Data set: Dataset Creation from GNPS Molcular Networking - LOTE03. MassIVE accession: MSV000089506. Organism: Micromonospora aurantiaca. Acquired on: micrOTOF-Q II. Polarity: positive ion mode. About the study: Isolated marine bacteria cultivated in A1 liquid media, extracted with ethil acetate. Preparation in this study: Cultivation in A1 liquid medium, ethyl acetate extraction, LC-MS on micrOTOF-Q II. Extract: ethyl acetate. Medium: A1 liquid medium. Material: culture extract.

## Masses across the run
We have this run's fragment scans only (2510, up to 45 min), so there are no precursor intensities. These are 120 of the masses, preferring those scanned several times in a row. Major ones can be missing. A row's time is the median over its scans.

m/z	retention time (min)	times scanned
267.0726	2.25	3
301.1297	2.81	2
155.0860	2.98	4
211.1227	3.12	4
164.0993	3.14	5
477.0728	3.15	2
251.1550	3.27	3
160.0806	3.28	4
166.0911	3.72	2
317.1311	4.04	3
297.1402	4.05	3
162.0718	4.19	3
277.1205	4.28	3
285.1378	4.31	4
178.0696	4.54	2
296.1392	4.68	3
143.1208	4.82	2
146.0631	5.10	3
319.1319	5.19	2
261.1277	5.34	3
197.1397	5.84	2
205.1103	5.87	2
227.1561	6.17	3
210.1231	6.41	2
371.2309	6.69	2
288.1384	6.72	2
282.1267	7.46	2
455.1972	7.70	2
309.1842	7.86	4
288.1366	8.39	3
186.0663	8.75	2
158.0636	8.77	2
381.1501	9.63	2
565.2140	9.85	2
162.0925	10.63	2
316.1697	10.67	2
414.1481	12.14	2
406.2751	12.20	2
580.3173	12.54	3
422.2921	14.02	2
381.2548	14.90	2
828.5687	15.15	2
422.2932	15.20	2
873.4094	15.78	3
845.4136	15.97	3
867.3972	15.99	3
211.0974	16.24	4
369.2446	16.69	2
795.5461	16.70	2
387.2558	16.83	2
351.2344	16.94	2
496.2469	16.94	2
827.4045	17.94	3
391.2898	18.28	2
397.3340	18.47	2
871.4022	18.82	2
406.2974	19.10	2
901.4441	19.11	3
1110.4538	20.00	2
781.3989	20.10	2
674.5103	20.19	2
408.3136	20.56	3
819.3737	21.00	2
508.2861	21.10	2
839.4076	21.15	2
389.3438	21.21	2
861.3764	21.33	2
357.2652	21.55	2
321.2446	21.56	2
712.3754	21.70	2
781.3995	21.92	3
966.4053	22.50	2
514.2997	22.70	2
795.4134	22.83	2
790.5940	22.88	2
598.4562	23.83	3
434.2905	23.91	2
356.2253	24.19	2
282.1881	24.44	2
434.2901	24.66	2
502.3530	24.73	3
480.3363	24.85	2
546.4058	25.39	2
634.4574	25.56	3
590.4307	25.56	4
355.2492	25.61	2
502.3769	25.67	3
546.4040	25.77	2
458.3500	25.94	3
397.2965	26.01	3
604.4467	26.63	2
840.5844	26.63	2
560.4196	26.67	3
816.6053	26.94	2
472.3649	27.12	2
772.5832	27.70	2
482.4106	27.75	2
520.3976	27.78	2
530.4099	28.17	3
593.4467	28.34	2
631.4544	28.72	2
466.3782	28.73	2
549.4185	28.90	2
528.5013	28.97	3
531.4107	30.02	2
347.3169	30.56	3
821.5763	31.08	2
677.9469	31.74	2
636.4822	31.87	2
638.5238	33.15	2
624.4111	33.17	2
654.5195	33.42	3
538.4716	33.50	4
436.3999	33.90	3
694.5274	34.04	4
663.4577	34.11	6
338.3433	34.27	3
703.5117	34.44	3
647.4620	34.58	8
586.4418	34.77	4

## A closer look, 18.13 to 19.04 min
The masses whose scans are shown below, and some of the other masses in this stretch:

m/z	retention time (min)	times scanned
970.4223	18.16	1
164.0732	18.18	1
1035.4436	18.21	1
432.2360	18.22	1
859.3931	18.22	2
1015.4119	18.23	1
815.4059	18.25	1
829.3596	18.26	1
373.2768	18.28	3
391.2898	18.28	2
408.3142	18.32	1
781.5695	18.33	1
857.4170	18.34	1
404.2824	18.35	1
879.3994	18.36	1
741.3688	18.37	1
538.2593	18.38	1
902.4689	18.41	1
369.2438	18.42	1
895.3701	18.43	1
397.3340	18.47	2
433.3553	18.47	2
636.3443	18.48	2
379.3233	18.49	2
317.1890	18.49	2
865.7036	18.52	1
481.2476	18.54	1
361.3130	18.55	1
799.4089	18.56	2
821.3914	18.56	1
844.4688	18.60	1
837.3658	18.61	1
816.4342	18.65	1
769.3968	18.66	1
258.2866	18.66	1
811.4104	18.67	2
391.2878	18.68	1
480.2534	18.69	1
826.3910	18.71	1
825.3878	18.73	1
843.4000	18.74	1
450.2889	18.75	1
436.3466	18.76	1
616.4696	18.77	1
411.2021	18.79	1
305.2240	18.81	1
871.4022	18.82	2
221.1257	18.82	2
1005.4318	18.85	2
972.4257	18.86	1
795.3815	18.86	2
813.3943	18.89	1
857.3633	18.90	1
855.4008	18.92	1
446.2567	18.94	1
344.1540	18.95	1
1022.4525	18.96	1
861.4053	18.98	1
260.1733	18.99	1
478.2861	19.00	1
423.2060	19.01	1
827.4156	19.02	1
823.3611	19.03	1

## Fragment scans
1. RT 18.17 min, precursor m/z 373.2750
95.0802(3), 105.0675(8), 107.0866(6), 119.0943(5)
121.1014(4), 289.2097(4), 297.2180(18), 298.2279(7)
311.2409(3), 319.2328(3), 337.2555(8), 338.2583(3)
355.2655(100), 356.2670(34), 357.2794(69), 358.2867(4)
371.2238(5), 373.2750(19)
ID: Composition C24H37O3+; not identified further.

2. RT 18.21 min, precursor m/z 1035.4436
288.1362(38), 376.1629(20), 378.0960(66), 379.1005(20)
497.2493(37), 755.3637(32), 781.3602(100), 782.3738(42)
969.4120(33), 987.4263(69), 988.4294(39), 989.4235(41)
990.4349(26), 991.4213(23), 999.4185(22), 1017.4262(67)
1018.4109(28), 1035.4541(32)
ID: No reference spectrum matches. Formula: undetermined. Losses from the precursor: NH3 to 1018.4109, H2O to 1017.4262, 2 H2O to 999.4185.

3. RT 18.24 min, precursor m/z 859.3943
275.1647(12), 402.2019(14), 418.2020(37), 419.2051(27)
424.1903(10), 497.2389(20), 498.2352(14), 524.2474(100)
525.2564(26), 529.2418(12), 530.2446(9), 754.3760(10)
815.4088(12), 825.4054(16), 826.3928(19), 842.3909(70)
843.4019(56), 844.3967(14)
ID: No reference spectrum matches. Formula: undetermined. Losses from the precursor: H2S to 825.4054, CO2 to 815.4088.

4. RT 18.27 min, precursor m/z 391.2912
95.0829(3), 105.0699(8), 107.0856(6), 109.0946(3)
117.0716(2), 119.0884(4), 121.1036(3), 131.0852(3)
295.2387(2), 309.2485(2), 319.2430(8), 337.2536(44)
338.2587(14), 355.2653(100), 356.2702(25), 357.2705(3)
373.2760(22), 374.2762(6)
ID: [M+H-H2O]+ of C24H40O5; probably cholic acid, CC(CCC(=O)O)C1CCC2C3C(O)CC4CC(O)CCC4(C)C3CC(O)C12C or a near isomer. Confidence 0.76.
Annotated peaks: m/z 105.0699 C8H9+; m/z 107.0856 C8H11+; m/z 319.2430 C24H31+; m/z 337.2536 C24H33O+ loss of 3 H2O; m/z 355.2653 C24H35O2+ loss of 2 H2O; m/z 373.2760 C24H37O3+ loss of H2O

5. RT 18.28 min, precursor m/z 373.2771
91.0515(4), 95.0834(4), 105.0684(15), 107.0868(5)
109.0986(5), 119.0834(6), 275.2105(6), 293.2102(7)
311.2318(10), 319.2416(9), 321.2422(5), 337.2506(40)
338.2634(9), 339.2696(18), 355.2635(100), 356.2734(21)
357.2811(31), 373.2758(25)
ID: Best ion formula, uncertain: C24H37O3+. Possibly formed in the source. Confidence 0.83.
Annotated peaks: m/z 105.0684 C8H9+; m/z 107.0868 C8H11+; m/z 293.2102 C18H29O3+ loss of C6H8; m/z 319.2416 C24H31+ loss of 3 H2O; m/z 321.2422 C20H33O3+ loss of C4H4; m/z 337.2506 C24H33O+ loss of 2 H2O; m/z 355.2635 C24H35O2+ loss of H2O; m/z 373.2758 C24H37O3+ precursor

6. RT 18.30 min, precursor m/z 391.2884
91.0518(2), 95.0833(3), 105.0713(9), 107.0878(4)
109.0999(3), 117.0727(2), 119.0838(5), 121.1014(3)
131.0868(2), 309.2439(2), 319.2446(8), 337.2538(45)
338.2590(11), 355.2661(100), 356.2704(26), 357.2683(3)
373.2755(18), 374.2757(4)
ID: Composition C24H39O4+; not identified further. Possibly formed in the source. Confidence 1.00.
Annotated peaks: m/z 105.0713 C8H9+; m/z 119.0838 C9H11+; m/z 319.2446 C24H31+; m/z 337.2538 C24H33O+ loss of 3 H2O; m/z 355.2661 C24H35O2+ loss of 2 H2O; m/z 373.2755 C24H37O3+ loss of H2O

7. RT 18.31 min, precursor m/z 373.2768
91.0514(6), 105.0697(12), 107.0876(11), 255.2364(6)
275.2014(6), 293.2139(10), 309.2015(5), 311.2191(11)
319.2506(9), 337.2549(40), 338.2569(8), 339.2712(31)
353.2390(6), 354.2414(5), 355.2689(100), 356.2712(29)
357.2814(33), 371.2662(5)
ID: Composition C24H37O3+; not identified further. Possibly formed in the source.

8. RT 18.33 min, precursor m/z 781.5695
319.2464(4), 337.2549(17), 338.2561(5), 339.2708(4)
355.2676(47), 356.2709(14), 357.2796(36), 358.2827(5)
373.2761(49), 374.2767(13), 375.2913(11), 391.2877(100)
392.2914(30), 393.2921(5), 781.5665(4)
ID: Composition C48H77O8+; not identified further. Confidence 1.00.
Annotated peaks: m/z 319.2464 C17H35O5+; m/z 355.2676 C24H35O2+; m/z 357.2796 C24H37O2+; m/z 373.2761 C24H37O3+; m/z 375.2913 C24H39O3+; m/z 391.2877 C24H39O4+; m/z 781.5665 C48H77O8+ precursor

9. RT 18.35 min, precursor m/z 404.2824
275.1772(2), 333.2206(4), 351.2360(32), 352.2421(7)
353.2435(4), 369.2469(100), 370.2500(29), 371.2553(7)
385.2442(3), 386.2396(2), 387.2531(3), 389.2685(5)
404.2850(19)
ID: C24H38NO4+; most likely C24H34O4 as [M+NH4]+. No structure assigned. Confidence 0.93.
Annotated peaks: m/z 333.2206 C24H29O+; m/z 351.2360 C24H31O2+ loss of 2 H2O + NH3; m/z 369.2469 C24H33O3+ loss of H2O + NH3
Structure candidates for C24H34O4 [M+NH4]+, most likely first: 3,12-Dioxo-5beta-chol-14-en-24-oic Acid, CC(CCC(=O)O)C1CC=C2C3CCC4CC(=O)CCC4(C)C3CC(=O)C21C (0.18); none of these (0.82)

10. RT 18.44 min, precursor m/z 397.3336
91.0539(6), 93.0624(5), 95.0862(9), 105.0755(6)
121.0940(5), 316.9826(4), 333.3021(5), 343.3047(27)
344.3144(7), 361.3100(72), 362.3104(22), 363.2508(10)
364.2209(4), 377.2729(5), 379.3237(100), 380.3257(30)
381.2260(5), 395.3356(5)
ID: C24H45O4+; most likely C24H44O4 as [M+H]+. No structure assigned. Confidence 0.85.
Annotated peaks: m/z 91.0539 C7H7+; m/z 95.0862 C7H11+; m/z 333.3021 C19H41O4+ loss of C5H4; m/z 361.3100 C24H41O2+ loss of 2 H2O; m/z 379.3237 C24H43O3+ loss of H2O
Structure candidates for C24H44O4 [M+H]+, most likely first: Rickiol E2, CC(O)CC1CC(O)CCCCCCCCCCCCCCCC=CC(=O)O1 (0.10); Rickiol E3, CC1CC(O)CC(O)CCCCCCCCCCCCCCCC=CC(=O)O1 (0.06); Rickiol E, CC(O)CC(O)CC1CCCCCCCCCCCCCCCC=CC(=O)O1 (0.05); none of these (0.79)

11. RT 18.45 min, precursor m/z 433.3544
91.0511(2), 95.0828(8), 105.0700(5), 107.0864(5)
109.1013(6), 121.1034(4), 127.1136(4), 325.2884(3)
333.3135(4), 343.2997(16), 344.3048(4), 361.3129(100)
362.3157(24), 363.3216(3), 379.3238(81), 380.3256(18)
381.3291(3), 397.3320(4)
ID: C24H49O6+; most likely C24H48O6 as [M+H]+. No structure assigned. Confidence 0.88.
Annotated peaks: m/z 105.0700 C8H9+; m/z 107.0864 C8H11+; m/z 109.1013 C8H13+; m/z 343.2997 C24H39O+; m/z 361.3129 C24H41O2+; m/z 379.3238 C24H43O3+ loss of 3 H2O; m/z 397.3320 C24H45O4+ loss of 2 H2O

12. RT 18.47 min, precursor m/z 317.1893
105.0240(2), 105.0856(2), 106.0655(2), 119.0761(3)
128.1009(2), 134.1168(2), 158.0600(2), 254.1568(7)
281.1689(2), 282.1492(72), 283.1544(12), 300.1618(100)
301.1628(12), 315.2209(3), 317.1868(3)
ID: Best ion formula, uncertain: C18H25N2O3+. Confidence 0.57.
Annotated peaks: m/z 254.1568 C17H20NO+ loss of CH5NO2; m/z 282.1492 C18H20NO2+ loss of H2O + NH3; m/z 300.1618 C18H22NO3+ loss of NH3; m/z 317.1868 C18H25N2O3+ precursor

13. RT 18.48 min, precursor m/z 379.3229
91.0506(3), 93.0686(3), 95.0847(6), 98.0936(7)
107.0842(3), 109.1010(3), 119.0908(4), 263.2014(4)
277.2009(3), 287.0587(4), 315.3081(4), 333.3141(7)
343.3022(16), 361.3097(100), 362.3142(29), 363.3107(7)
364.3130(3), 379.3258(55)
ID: Elutes with scan 10, and the two masses fit one molecule, C24H44O4, as [M+H]+ there and [M+H-H2O]+ here. That would make the ion C24H43O3+.
Annotated peaks: m/z 95.0847 C7H11+; m/z 333.3141 C23H41O+ loss of CH2O2; m/z 343.3022 C24H39O+ loss of 2 H2O; m/z 361.3097 C24H41O2+ loss of H2O

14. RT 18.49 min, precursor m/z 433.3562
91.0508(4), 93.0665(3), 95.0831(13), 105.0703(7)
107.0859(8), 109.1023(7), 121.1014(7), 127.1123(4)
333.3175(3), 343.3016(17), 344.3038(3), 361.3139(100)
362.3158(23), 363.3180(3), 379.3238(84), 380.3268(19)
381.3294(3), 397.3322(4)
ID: C24H49O6+; most likely C24H48O6 as [M+H]+. No structure assigned. Confidence 0.88.
Annotated peaks: m/z 105.0703 C8H9+; m/z 107.0859 C8H11+; m/z 109.1023 C8H13+; m/z 121.1014 C9H13+; m/z 343.3016 C24H39O+; m/z 361.3139 C24H41O2+; m/z 379.3238 C24H43O3+ loss of 3 H2O; m/z 397.3322 C24H45O4+ loss of 2 H2O

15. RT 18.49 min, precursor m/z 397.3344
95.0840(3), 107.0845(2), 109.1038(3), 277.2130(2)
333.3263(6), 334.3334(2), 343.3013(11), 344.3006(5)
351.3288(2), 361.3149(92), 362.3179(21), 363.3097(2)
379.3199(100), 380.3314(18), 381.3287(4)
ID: Comes out with scan 11, and together they fit one molecule, C24H48O6, as [M+H]+ there and [M+H-2H2O]+ here. The ion is then C24H45O4+.
Annotated peaks: m/z 343.3013 C24H39O+ loss of 3 H2O; m/z 361.3149 C24H41O2+ loss of 2 H2O; m/z 379.3199 C24H43O3+ loss of H2O

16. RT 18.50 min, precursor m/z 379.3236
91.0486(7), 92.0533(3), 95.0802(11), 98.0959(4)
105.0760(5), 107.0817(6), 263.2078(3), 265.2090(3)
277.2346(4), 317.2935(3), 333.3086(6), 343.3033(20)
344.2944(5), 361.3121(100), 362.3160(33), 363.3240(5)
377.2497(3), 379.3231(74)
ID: Elutes with scan 10, and together they fit one molecule, C24H44O4, as [M+H]+ there and [M+H-H2O]+ here. So this ion is probably C24H43O3+.
Annotated peaks: m/z 343.3033 C24H39O+ loss of 2 H2O; m/z 361.3121 C24H41O2+ loss of H2O; m/z 379.3231 C24H43O3+ precursor

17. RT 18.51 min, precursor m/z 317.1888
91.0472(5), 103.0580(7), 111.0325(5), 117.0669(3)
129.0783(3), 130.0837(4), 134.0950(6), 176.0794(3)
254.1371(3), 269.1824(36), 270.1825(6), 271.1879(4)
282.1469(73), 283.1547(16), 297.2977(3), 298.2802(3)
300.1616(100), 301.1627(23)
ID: Best ion formula, uncertain: C18H25N2O3+. Confidence 0.54.
Annotated peaks: m/z 134.0950 C9H12N+; m/z 282.1469 C18H20NO2+ loss of H2O + NH3; m/z 300.1616 C18H22NO3+ loss of NH3

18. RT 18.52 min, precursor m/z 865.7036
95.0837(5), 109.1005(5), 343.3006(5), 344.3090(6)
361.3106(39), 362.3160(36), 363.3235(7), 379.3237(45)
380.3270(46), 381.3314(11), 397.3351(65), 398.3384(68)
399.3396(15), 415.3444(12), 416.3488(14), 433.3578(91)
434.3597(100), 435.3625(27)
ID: Appears at about the same time as scan 11, and together they fit one molecule, C24H48O6, as [M+H]+ there and [2M+H]+ here. That would make the ion C48H97O12+.
Annotated peaks: m/z 109.1005 C8H13+; m/z 343.3006 C24H39O+; m/z 361.3106 C24H41O2+; m/z 363.3235 C24H43O2+; m/z 379.3237 C24H43O3+; m/z 397.3351 C24H45O4+; m/z 415.3444 C24H47O5+; m/z 433.3578 C24H49O6+

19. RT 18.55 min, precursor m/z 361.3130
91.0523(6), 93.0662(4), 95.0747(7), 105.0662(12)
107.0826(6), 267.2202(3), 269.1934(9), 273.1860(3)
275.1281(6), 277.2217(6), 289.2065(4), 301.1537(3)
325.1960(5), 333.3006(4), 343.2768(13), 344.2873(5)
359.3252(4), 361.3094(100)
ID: Best ion formula, uncertain: C24H41O2+. Possibly formed in the source.

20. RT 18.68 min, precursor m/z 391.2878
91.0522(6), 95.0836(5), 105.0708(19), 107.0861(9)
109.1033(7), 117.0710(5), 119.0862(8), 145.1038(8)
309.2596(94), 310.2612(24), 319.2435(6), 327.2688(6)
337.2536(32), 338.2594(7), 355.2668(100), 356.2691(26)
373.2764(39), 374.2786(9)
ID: Putatively 12-Ketolithocholic acid (C24H38O4, [M+H]+): CC(CCC(=O)O)C1CCC2C3CCC4CC(O)CCC4(C)C3CC(=O)C12C.
Annotated peaks: m/z 309.2596 C23H33+; m/z 319.2435 C24H31+; m/z 327.2688 C23H35O+ loss of CH2O2 + H2O; m/z 337.2536 C24H33O+ loss of 3 H2O; m/z 355.2668 C24H35O2+ loss of 2 H2O; m/z 373.2764 C24H37O3+ loss of H2O

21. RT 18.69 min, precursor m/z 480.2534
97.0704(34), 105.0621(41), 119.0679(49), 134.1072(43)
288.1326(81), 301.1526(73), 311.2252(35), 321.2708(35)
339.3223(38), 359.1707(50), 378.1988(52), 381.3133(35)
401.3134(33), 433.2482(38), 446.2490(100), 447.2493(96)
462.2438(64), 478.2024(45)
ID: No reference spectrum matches. Formula: undetermined. Losses from the precursor: H2O to 462.2438.

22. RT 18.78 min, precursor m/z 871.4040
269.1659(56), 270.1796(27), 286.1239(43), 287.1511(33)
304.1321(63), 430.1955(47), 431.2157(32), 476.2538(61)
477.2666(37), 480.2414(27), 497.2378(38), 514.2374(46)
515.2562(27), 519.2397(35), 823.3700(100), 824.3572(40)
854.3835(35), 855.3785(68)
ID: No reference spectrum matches. Formula: undetermined.

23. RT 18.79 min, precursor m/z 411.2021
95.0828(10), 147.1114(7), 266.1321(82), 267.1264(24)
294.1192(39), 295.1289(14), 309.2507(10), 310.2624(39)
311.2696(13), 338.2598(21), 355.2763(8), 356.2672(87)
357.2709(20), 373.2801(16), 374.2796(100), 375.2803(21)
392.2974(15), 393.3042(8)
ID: Composition C22H27N4O4+; not identified further. This scan alone may not settle the call. Much of the strong signal is not assigned to this ion.

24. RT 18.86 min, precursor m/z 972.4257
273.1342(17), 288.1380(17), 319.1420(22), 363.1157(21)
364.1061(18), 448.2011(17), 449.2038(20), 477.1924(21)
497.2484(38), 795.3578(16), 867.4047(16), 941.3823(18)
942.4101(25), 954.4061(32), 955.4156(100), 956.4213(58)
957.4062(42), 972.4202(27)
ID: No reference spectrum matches. Formula: undetermined. Losses from the precursor: H2O to 954.4061, CH2O to 942.4101, CH5N to 941.3823.

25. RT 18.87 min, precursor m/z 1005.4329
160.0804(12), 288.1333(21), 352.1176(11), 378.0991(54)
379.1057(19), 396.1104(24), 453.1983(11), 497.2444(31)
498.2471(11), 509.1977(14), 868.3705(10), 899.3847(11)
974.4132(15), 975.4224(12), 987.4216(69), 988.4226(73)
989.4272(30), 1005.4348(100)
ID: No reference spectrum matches. Formula: undetermined. Losses from the precursor: H2O to 987.4216, CH2O to 975.4224.

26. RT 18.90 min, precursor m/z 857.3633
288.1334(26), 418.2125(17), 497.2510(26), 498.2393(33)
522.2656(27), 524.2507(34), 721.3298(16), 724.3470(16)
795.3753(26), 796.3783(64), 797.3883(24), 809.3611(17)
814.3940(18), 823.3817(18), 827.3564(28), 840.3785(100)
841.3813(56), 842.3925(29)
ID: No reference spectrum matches. Formula: undetermined. Losses from the precursor: CH2O to 827.3564, CH4S to 809.3611.

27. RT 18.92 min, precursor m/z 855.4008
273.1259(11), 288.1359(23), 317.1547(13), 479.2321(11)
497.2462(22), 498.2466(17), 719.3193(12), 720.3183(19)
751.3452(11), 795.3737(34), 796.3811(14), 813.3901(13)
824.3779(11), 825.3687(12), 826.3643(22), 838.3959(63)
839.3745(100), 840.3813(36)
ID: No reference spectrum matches. Formula: undetermined. Losses from the precursor: C2H2O to 813.3901, C2H4O2 to 795.3737.

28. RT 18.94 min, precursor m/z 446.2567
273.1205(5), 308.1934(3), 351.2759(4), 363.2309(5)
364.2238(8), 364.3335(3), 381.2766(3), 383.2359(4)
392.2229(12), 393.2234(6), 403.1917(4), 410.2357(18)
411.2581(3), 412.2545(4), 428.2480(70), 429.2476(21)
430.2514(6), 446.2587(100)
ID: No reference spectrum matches. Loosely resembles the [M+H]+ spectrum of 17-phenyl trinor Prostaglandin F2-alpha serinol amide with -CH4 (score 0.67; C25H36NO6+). Tentative formulas, best first: C20H41NNaO6S+ 0.09. Losses from the precursor: H2O to 428.2480, 2 H2O to 410.2357, 3 H2O to 392.2229.

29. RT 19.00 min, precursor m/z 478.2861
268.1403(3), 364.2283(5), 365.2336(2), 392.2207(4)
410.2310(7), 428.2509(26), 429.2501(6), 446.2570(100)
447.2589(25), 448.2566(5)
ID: Best ion formula, uncertain: C26H40NO7+. Confidence 0.65.
Annotated peaks: m/z 364.2283 C24H30NO2+; m/z 410.2310 C25H32NO4+; m/z 446.2570 C25H36NO6+ loss of CH4O

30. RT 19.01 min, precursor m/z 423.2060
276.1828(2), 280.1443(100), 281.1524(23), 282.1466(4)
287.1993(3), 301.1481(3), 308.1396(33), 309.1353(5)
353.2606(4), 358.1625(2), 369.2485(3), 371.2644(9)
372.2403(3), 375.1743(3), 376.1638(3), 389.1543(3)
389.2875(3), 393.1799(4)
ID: C23H27N4O4+; most likely C23H26N4O4 as [M+H]+. No structure assigned. Confidence 0.92. Class: Carboxylic acids and derivatives.
Annotated peaks: m/z 280.1443 C17H18N3O+; m/z 308.1396 C18H18N3O2+; m/z 309.1353 C17H17N4O2+
Structure candidates for C23H26N4O4 [M+H]+, most likely first: CCC(C)C(NC(=O)c1cc2c(cn1)[nH]c1ccccc12)C(=O)N1CCCC1C(=O)O (0.18); CC(C)CC(NC(=O)c1cc2c(cn1)[nH]c1ccccc12)C(=O)N1CCCC1C(=O)O (0.15); none of these (0.67)

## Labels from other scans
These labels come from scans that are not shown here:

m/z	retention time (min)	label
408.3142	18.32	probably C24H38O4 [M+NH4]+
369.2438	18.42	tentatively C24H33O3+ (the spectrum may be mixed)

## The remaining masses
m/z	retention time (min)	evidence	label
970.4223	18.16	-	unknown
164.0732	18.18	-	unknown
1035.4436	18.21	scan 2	unknown
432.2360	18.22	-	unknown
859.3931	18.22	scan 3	unknown
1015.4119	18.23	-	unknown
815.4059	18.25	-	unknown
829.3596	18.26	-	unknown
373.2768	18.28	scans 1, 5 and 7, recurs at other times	probably C24H37O3+ (perhaps background, or a peak's tail)
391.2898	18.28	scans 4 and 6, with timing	likely cholic acid or an isomer, C24H40O5 [M+H-H2O]+, though it may just be [M+H]+ of the molecule that gives 408.3142 (C24H38O4)
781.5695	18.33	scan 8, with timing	probably [2M+H]+ of the molecule that gives 408.3142 (C24H38O4)
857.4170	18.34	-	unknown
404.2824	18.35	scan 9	probably C24H34O4 [M+NH4]+
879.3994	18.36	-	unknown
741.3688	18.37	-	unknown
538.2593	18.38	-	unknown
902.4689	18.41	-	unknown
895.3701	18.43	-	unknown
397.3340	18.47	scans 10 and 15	probably C24H44O4 [M+H]+
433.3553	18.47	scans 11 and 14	probably C24H48O6 [M+H]+
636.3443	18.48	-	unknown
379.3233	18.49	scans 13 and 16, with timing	probably [M+H-H2O]+ of the molecule that gives 397.3340 (C24H44O4)
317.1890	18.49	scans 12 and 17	tentatively C18H25N2O3+
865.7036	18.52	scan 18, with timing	probably [2M+H]+ of the molecule that gives 433.3553 (C24H48O6)
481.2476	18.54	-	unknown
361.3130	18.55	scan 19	tentatively C24H41O2+
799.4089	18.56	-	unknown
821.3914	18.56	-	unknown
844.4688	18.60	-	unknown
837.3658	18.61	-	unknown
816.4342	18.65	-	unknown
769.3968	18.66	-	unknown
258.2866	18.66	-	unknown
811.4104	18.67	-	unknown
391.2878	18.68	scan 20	putatively 12-Ketolithocholic acid, C24H38O4 [M+H]+
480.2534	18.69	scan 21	unknown
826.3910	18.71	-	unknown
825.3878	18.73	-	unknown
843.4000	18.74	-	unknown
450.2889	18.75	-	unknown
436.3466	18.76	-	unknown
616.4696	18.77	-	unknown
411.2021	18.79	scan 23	probably C22H27N4O4+ (the spectrum may be mixed)
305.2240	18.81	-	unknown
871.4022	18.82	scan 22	unknown
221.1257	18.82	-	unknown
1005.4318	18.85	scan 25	unknown
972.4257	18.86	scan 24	unknown
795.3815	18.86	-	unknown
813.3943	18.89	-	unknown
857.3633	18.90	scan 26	unknown
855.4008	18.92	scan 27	unknown
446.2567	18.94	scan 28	unknown
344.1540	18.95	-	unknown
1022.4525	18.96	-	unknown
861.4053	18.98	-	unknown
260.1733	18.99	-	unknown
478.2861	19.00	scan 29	tentatively C26H40NO7+
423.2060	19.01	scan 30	probably C23H26N4O4 [M+H]+
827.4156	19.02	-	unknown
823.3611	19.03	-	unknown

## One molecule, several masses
- At 18.32 min, 2 masses probably come from one molecule, C24H38O4: 408.3142 [M+NH4]+ and 781.5695 [2M+H]+.
- At 18.47 min, 2 masses probably come from one molecule, C24H44O4: 397.3340 [M+H]+ and 379.3233 [M+H-H2O]+.
- At 18.47 min, 2 masses probably come from one molecule, C24H48O6: 433.3553 [M+H]+ and 865.7036 [2M+H]+.